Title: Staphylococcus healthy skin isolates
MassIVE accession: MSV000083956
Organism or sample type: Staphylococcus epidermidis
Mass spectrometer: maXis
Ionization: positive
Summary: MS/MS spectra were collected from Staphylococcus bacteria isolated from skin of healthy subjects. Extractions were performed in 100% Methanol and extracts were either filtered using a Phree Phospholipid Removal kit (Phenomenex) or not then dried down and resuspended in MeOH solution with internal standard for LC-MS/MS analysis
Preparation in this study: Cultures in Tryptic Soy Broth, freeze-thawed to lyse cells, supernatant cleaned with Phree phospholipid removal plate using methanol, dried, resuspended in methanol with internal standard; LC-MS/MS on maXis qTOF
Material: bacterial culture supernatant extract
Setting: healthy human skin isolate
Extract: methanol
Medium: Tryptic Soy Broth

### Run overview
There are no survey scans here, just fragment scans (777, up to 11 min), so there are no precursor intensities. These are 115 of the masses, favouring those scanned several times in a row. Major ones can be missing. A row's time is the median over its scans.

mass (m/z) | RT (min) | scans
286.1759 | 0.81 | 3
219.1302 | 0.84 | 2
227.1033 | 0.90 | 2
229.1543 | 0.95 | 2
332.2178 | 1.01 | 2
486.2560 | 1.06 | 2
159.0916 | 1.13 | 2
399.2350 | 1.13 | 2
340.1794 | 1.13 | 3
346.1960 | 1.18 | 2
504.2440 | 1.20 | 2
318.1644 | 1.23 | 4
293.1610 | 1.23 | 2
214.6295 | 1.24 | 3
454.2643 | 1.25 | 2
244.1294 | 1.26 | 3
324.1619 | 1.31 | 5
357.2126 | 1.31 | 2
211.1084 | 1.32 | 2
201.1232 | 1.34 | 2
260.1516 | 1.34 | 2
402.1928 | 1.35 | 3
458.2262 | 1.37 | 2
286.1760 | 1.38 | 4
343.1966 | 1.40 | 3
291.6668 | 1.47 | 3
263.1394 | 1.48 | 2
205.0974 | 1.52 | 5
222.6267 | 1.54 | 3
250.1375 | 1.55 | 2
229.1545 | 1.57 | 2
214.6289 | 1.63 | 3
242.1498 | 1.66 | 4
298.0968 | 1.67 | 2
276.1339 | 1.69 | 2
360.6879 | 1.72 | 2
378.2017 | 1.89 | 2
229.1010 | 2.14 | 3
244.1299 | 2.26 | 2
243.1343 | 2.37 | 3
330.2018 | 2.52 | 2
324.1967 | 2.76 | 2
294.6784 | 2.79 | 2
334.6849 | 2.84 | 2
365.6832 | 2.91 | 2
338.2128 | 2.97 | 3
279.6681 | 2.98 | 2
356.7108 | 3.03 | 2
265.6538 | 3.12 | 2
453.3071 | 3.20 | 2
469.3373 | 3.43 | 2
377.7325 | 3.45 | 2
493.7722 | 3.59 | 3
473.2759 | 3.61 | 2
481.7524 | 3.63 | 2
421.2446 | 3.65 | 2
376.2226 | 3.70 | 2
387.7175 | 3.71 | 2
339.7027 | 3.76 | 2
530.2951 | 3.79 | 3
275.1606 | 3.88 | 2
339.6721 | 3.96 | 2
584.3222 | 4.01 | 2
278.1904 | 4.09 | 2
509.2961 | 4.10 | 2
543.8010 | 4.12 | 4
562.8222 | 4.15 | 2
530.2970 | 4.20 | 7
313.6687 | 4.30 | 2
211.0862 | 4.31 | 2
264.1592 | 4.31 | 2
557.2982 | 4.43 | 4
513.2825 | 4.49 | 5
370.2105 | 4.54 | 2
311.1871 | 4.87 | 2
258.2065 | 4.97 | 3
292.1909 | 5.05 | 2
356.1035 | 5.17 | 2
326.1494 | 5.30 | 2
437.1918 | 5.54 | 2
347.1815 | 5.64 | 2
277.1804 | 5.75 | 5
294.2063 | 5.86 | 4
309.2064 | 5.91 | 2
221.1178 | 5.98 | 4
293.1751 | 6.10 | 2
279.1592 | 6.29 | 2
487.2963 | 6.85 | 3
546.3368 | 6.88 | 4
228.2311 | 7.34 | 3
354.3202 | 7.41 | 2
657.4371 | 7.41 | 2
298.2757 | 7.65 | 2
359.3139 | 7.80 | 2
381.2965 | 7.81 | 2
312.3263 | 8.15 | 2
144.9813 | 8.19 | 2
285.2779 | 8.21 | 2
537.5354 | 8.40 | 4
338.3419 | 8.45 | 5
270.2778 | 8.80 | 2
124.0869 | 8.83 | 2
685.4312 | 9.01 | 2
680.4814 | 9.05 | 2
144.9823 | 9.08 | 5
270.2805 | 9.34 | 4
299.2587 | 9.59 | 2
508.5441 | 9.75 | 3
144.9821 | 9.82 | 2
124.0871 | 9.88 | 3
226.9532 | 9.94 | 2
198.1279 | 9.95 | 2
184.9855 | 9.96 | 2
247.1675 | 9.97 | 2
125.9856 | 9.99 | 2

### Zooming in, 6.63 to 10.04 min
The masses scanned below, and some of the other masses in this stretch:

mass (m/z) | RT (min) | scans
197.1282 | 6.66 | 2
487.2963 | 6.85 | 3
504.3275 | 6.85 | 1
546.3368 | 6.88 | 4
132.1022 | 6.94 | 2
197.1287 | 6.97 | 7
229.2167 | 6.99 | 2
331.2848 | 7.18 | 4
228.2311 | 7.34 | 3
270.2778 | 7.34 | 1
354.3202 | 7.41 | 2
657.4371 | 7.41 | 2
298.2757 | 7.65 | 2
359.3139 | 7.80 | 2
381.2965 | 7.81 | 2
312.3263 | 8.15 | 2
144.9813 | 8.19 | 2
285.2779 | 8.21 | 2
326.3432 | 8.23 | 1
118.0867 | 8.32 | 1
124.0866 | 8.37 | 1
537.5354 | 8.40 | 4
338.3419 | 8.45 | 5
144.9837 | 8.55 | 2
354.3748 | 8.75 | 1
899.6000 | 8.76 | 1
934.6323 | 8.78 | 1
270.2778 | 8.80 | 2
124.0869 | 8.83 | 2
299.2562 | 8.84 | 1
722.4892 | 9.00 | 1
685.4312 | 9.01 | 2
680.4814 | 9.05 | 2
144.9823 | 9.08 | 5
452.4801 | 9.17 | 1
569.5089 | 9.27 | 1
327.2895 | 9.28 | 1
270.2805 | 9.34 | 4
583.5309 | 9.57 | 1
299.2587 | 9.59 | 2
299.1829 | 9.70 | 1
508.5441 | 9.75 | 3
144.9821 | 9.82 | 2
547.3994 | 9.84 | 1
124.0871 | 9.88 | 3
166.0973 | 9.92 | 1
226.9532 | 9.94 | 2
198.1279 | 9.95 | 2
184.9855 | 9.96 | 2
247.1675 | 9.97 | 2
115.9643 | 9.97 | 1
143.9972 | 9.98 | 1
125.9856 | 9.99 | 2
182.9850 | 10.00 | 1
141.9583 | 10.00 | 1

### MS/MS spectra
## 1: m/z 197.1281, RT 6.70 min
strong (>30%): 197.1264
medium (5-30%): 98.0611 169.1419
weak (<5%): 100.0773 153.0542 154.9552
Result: Best ion formula, uncertain: C10H17N2O2+. A better scan would help confirm this.

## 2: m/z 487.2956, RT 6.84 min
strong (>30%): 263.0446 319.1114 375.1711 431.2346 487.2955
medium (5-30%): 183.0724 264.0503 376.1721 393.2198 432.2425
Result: [M+H]+ of C29H43O4P; best candidate, uncertain: CC(C)(C)c1cc2c(c(C(C)(C)C)c1)OP(=O)(O)Oc1c(cc(C(C)(C)C)cc1C(C)(C)C)C2. Estimated probability 0.54. Likely class: Organic phosphoric acids and derivatives.
Candidates for C29H43O4P [M+H]+, with the chance of each:
CC(C)(C)c1cc2c(c(C(C)(C)C)c1)OP(=O)(O)Oc1c(cc(C(C)(C)C)cc1C(C)(C)C)C2: 0.54
COP1(=O)Oc2c(cc(C(C)(C)C)cc2C(C)(C)C)-c2cc(C(C)(C)C)cc(C(C)(C)C)c2O1: 0.03
CC(C)(C)c1cc(C(C)(C)C)c2cc1Cc1cc(c(C(C)(C)C)cc1C(C)(C)C)OP(=O)(O)O2: 0.03
something else: 0.40
Annotated peaks:
487.2955 precursor
431.2346 C25H36O4P+ loss of C4H8
393.2198 C22H34O4P+ loss of C7H10
375.1711 C21H28O4P+ loss of C8H16
319.1114 C17H20O4P+ loss of C12H24
263.0446 C13H12O4P+

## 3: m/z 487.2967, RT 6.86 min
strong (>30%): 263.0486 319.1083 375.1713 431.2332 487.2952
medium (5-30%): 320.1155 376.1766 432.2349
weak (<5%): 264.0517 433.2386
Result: [M+H]+ of C29H43O4P; best candidate, uncertain: CC(C)(C)c1cc2c(c(C(C)(C)C)c1)OP(=O)(O)Oc1c(cc(C(C)(C)C)cc1C(C)(C)C)C2. Estimated probability 0.56.
Candidates for C29H43O4P [M+H]+, with the chance of each:
CC(C)(C)c1cc2c(c(C(C)(C)C)c1)OP(=O)(O)Oc1c(cc(C(C)(C)C)cc1C(C)(C)C)C2: 0.56
COP1(=O)Oc2c(cc(C(C)(C)C)cc2C(C)(C)C)-c2cc(C(C)(C)C)cc(C(C)(C)C)c2O1: 0.03
CC(C)(C)c1cc(C(C)(C)C)c2cc1Cc1cc(c(C(C)(C)C)cc1C(C)(C)C)OP(=O)(O)O2: 0.03
something else: 0.38
Annotated peaks:
487.2952 precursor
431.2332 C25H36O4P+ loss of C4H8
375.1713 C21H28O4P+ loss of C8H16
319.1083 C17H20O4P+ loss of C12H24

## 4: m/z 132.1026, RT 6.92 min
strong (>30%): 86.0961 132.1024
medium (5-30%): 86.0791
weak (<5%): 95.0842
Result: Ion C6H14NO2+, likely [M+H]+ of C6H13NO2; structure open. Estimated probability 0.87. Likely class: Carboxylic acids and derivatives.
Annotated peaks:
132.1024 precursor
86.0961 C5H12N+ loss of CH2O2

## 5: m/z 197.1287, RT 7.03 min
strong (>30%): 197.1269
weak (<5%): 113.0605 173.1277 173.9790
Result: Best ion formula, uncertain: C10H17N2O2+. A better scan would help confirm this.

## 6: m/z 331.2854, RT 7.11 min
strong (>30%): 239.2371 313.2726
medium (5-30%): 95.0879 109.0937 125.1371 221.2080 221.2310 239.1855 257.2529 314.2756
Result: Ion C19H39O4+, likely [M+H]+ of C19H38O4; structure open. Estimated probability 0.88.
Annotated peaks:
313.2726 C19H37O3+ loss of H2O
239.2371 C16H31O+ loss of C3H8O3

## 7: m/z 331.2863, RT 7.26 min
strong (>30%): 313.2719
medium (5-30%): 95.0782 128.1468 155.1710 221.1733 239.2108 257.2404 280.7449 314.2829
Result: Best ion formula, uncertain: C19H39O4+. Estimated probability 0.68.
Annotated peaks:
313.2719 C19H37O3+ loss of H2O
221.1733 C11H25O4+ loss of C8H14

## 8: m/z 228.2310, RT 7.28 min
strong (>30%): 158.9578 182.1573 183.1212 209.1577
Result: Best ion formula, uncertain: C14H30NO+. A better scan would help confirm this.

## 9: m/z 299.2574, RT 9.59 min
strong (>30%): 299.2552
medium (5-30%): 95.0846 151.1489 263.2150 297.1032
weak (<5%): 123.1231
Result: Best ion formula, uncertain: C18H35O3+. A better scan would help confirm this.

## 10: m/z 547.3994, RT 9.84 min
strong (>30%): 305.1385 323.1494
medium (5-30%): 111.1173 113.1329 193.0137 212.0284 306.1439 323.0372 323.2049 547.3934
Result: Tentatively Tris(2-ethylhexyl)trimellitate, CCCCC(CC)COC(=O)c1ccc(C(=O)OCC(CC)CCCC)c(C(=O)OCC(CC)CCCC)c1 or a related isomer (C33H54O6, [M+H]+). Estimated probability 0.50.
Annotated peaks:
547.3934 precursor
323.1494 C17H23O6+
305.1385 C17H21O5+
193.0137 C9H5O5+
113.1329 C8H17+
111.1173 C8H15+

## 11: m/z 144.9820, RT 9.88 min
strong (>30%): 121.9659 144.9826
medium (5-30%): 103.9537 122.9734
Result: Best ion formula, uncertain: C5H2N2NaS+. A better scan would help confirm this.

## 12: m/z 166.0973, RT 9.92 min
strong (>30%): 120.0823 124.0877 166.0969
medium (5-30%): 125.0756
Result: Ion C8H12N3O+, likely [M+H]+ of C8H11N3O; structure open.

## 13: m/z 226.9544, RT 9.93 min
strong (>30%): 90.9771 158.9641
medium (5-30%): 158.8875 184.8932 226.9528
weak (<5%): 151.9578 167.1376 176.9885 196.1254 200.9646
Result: Reads as salt cluster ion. A better scan would help confirm this. Estimated probability 0.73.

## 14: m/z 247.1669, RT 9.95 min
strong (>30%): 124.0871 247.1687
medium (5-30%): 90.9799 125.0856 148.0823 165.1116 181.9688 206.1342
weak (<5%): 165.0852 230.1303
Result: Best ion formula, uncertain: C12H19N6+. A better scan would help confirm this. Estimated probability 0.90.
Annotated peaks:
247.1687 precursor
165.1116 C8H13N4+ loss of C4H6N2
124.0871 C6H10N3+ loss of C6H9N3

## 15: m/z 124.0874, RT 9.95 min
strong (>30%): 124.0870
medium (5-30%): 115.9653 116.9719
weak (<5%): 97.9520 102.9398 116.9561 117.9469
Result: Best ion formula, uncertain: C6H10N3+.

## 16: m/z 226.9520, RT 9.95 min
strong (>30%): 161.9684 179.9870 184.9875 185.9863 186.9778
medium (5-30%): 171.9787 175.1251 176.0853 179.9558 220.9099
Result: Reads as salt cluster ion. A better scan would help confirm this. Estimated probability 0.76.

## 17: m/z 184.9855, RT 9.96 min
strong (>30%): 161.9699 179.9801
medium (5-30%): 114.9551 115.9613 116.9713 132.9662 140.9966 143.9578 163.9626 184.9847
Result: Reads as inorganic or metal-containing ion. Estimated probability 0.80.

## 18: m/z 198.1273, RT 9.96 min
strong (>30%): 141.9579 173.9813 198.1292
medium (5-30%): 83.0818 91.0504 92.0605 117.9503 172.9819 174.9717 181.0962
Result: The ion is C14H16N+. A better scan would help confirm this.

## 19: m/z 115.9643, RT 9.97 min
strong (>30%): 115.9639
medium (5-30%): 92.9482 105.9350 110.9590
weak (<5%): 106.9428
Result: Reads as inorganic or metal-containing ion. A better scan would help confirm this. Estimated probability 0.78.

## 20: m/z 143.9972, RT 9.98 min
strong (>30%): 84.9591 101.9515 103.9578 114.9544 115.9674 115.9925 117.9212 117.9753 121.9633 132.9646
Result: Reads as inorganic or metal-containing ion. A better scan would help confirm this. Estimated probability 0.76.

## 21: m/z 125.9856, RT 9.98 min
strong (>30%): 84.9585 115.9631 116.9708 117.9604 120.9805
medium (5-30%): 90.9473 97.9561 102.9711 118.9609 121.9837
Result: Reads as inorganic or metal-containing ion. Estimated probability 0.80.

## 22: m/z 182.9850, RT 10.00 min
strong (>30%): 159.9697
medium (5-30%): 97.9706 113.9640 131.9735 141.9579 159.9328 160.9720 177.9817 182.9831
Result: Reads as inorganic or metal-containing ion. Estimated probability 0.80.

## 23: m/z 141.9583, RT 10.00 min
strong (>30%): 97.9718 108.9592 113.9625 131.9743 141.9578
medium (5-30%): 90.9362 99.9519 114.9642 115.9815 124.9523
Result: Reads as inorganic or metal-containing ion. A better scan would help confirm this. Estimated probability 0.78.

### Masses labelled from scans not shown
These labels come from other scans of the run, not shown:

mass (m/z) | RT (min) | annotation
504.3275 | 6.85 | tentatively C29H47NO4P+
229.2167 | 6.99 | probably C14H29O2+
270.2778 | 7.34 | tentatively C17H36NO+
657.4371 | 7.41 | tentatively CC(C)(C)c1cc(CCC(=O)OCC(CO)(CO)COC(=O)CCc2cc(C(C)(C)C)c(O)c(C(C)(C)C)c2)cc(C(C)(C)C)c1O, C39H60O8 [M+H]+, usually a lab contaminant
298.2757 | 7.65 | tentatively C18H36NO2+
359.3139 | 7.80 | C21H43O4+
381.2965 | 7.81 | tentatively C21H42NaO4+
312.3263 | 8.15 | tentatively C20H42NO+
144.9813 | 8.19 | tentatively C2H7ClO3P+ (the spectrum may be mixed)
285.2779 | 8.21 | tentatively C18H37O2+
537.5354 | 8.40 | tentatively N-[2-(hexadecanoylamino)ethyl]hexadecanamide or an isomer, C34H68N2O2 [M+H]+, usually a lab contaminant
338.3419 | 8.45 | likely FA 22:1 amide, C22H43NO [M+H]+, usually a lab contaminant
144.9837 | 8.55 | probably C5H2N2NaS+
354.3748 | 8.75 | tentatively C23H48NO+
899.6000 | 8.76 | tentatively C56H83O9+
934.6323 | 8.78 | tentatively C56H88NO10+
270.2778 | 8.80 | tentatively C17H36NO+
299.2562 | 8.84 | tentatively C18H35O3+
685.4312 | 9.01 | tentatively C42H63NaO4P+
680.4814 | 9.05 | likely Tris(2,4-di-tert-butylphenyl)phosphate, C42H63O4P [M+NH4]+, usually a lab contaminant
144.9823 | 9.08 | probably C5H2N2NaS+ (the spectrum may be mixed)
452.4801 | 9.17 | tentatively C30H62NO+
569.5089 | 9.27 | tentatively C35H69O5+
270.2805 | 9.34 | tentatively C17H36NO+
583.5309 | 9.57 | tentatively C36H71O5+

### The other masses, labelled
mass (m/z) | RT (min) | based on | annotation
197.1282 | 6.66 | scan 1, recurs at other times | tentatively C10H17N2O2+ (perhaps background, or a peak's tail)
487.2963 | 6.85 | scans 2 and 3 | tentatively CC(C)(C)c1cc2c(c(C(C)(C)C)c1)OP(=O)(O)Oc1c(cc(C(C)(C)C)cc1C(C)(C)C)C2, C29H43O4P [M+H]+, usually a lab contaminant
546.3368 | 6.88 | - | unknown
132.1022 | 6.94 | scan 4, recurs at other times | probably C6H13NO2 [M+H]+ (perhaps background, or a peak's tail)
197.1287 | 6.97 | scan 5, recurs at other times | tentatively C10H17N2O2+ (perhaps background, or a peak's tail)
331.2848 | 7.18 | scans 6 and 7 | probably C19H38O4 [M+H]+
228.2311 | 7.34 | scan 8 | tentatively C14H30NO+
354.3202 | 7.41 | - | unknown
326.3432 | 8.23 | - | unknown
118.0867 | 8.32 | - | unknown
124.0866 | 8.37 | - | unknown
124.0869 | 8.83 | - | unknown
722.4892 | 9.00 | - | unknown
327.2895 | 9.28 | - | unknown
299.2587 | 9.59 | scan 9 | tentatively C18H35O3+
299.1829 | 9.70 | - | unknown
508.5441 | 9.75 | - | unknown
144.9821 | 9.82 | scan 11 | tentatively C5H2N2NaS+
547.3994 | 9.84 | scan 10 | tentatively Tris(2-ethylhexyl)trimellitate or an isomer, C33H54O6 [M+H]+, usually a lab contaminant
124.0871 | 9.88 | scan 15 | tentatively C6H10N3+
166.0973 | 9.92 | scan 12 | probably C8H11N3O [M+H]+
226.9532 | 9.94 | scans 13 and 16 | probably a salt cluster ion
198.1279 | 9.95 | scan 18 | probably C14H16N+
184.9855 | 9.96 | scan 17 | probably an inorganic or metal-containing ion
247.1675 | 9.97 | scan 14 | tentatively C12H19N6+
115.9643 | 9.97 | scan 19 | probably an inorganic or metal-containing ion
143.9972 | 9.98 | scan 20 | probably an inorganic or metal-containing ion
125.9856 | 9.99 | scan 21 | probably an inorganic or metal-containing ion
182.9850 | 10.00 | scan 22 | probably an inorganic or metal-containing ion
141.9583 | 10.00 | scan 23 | probably an inorganic or metal-containing ion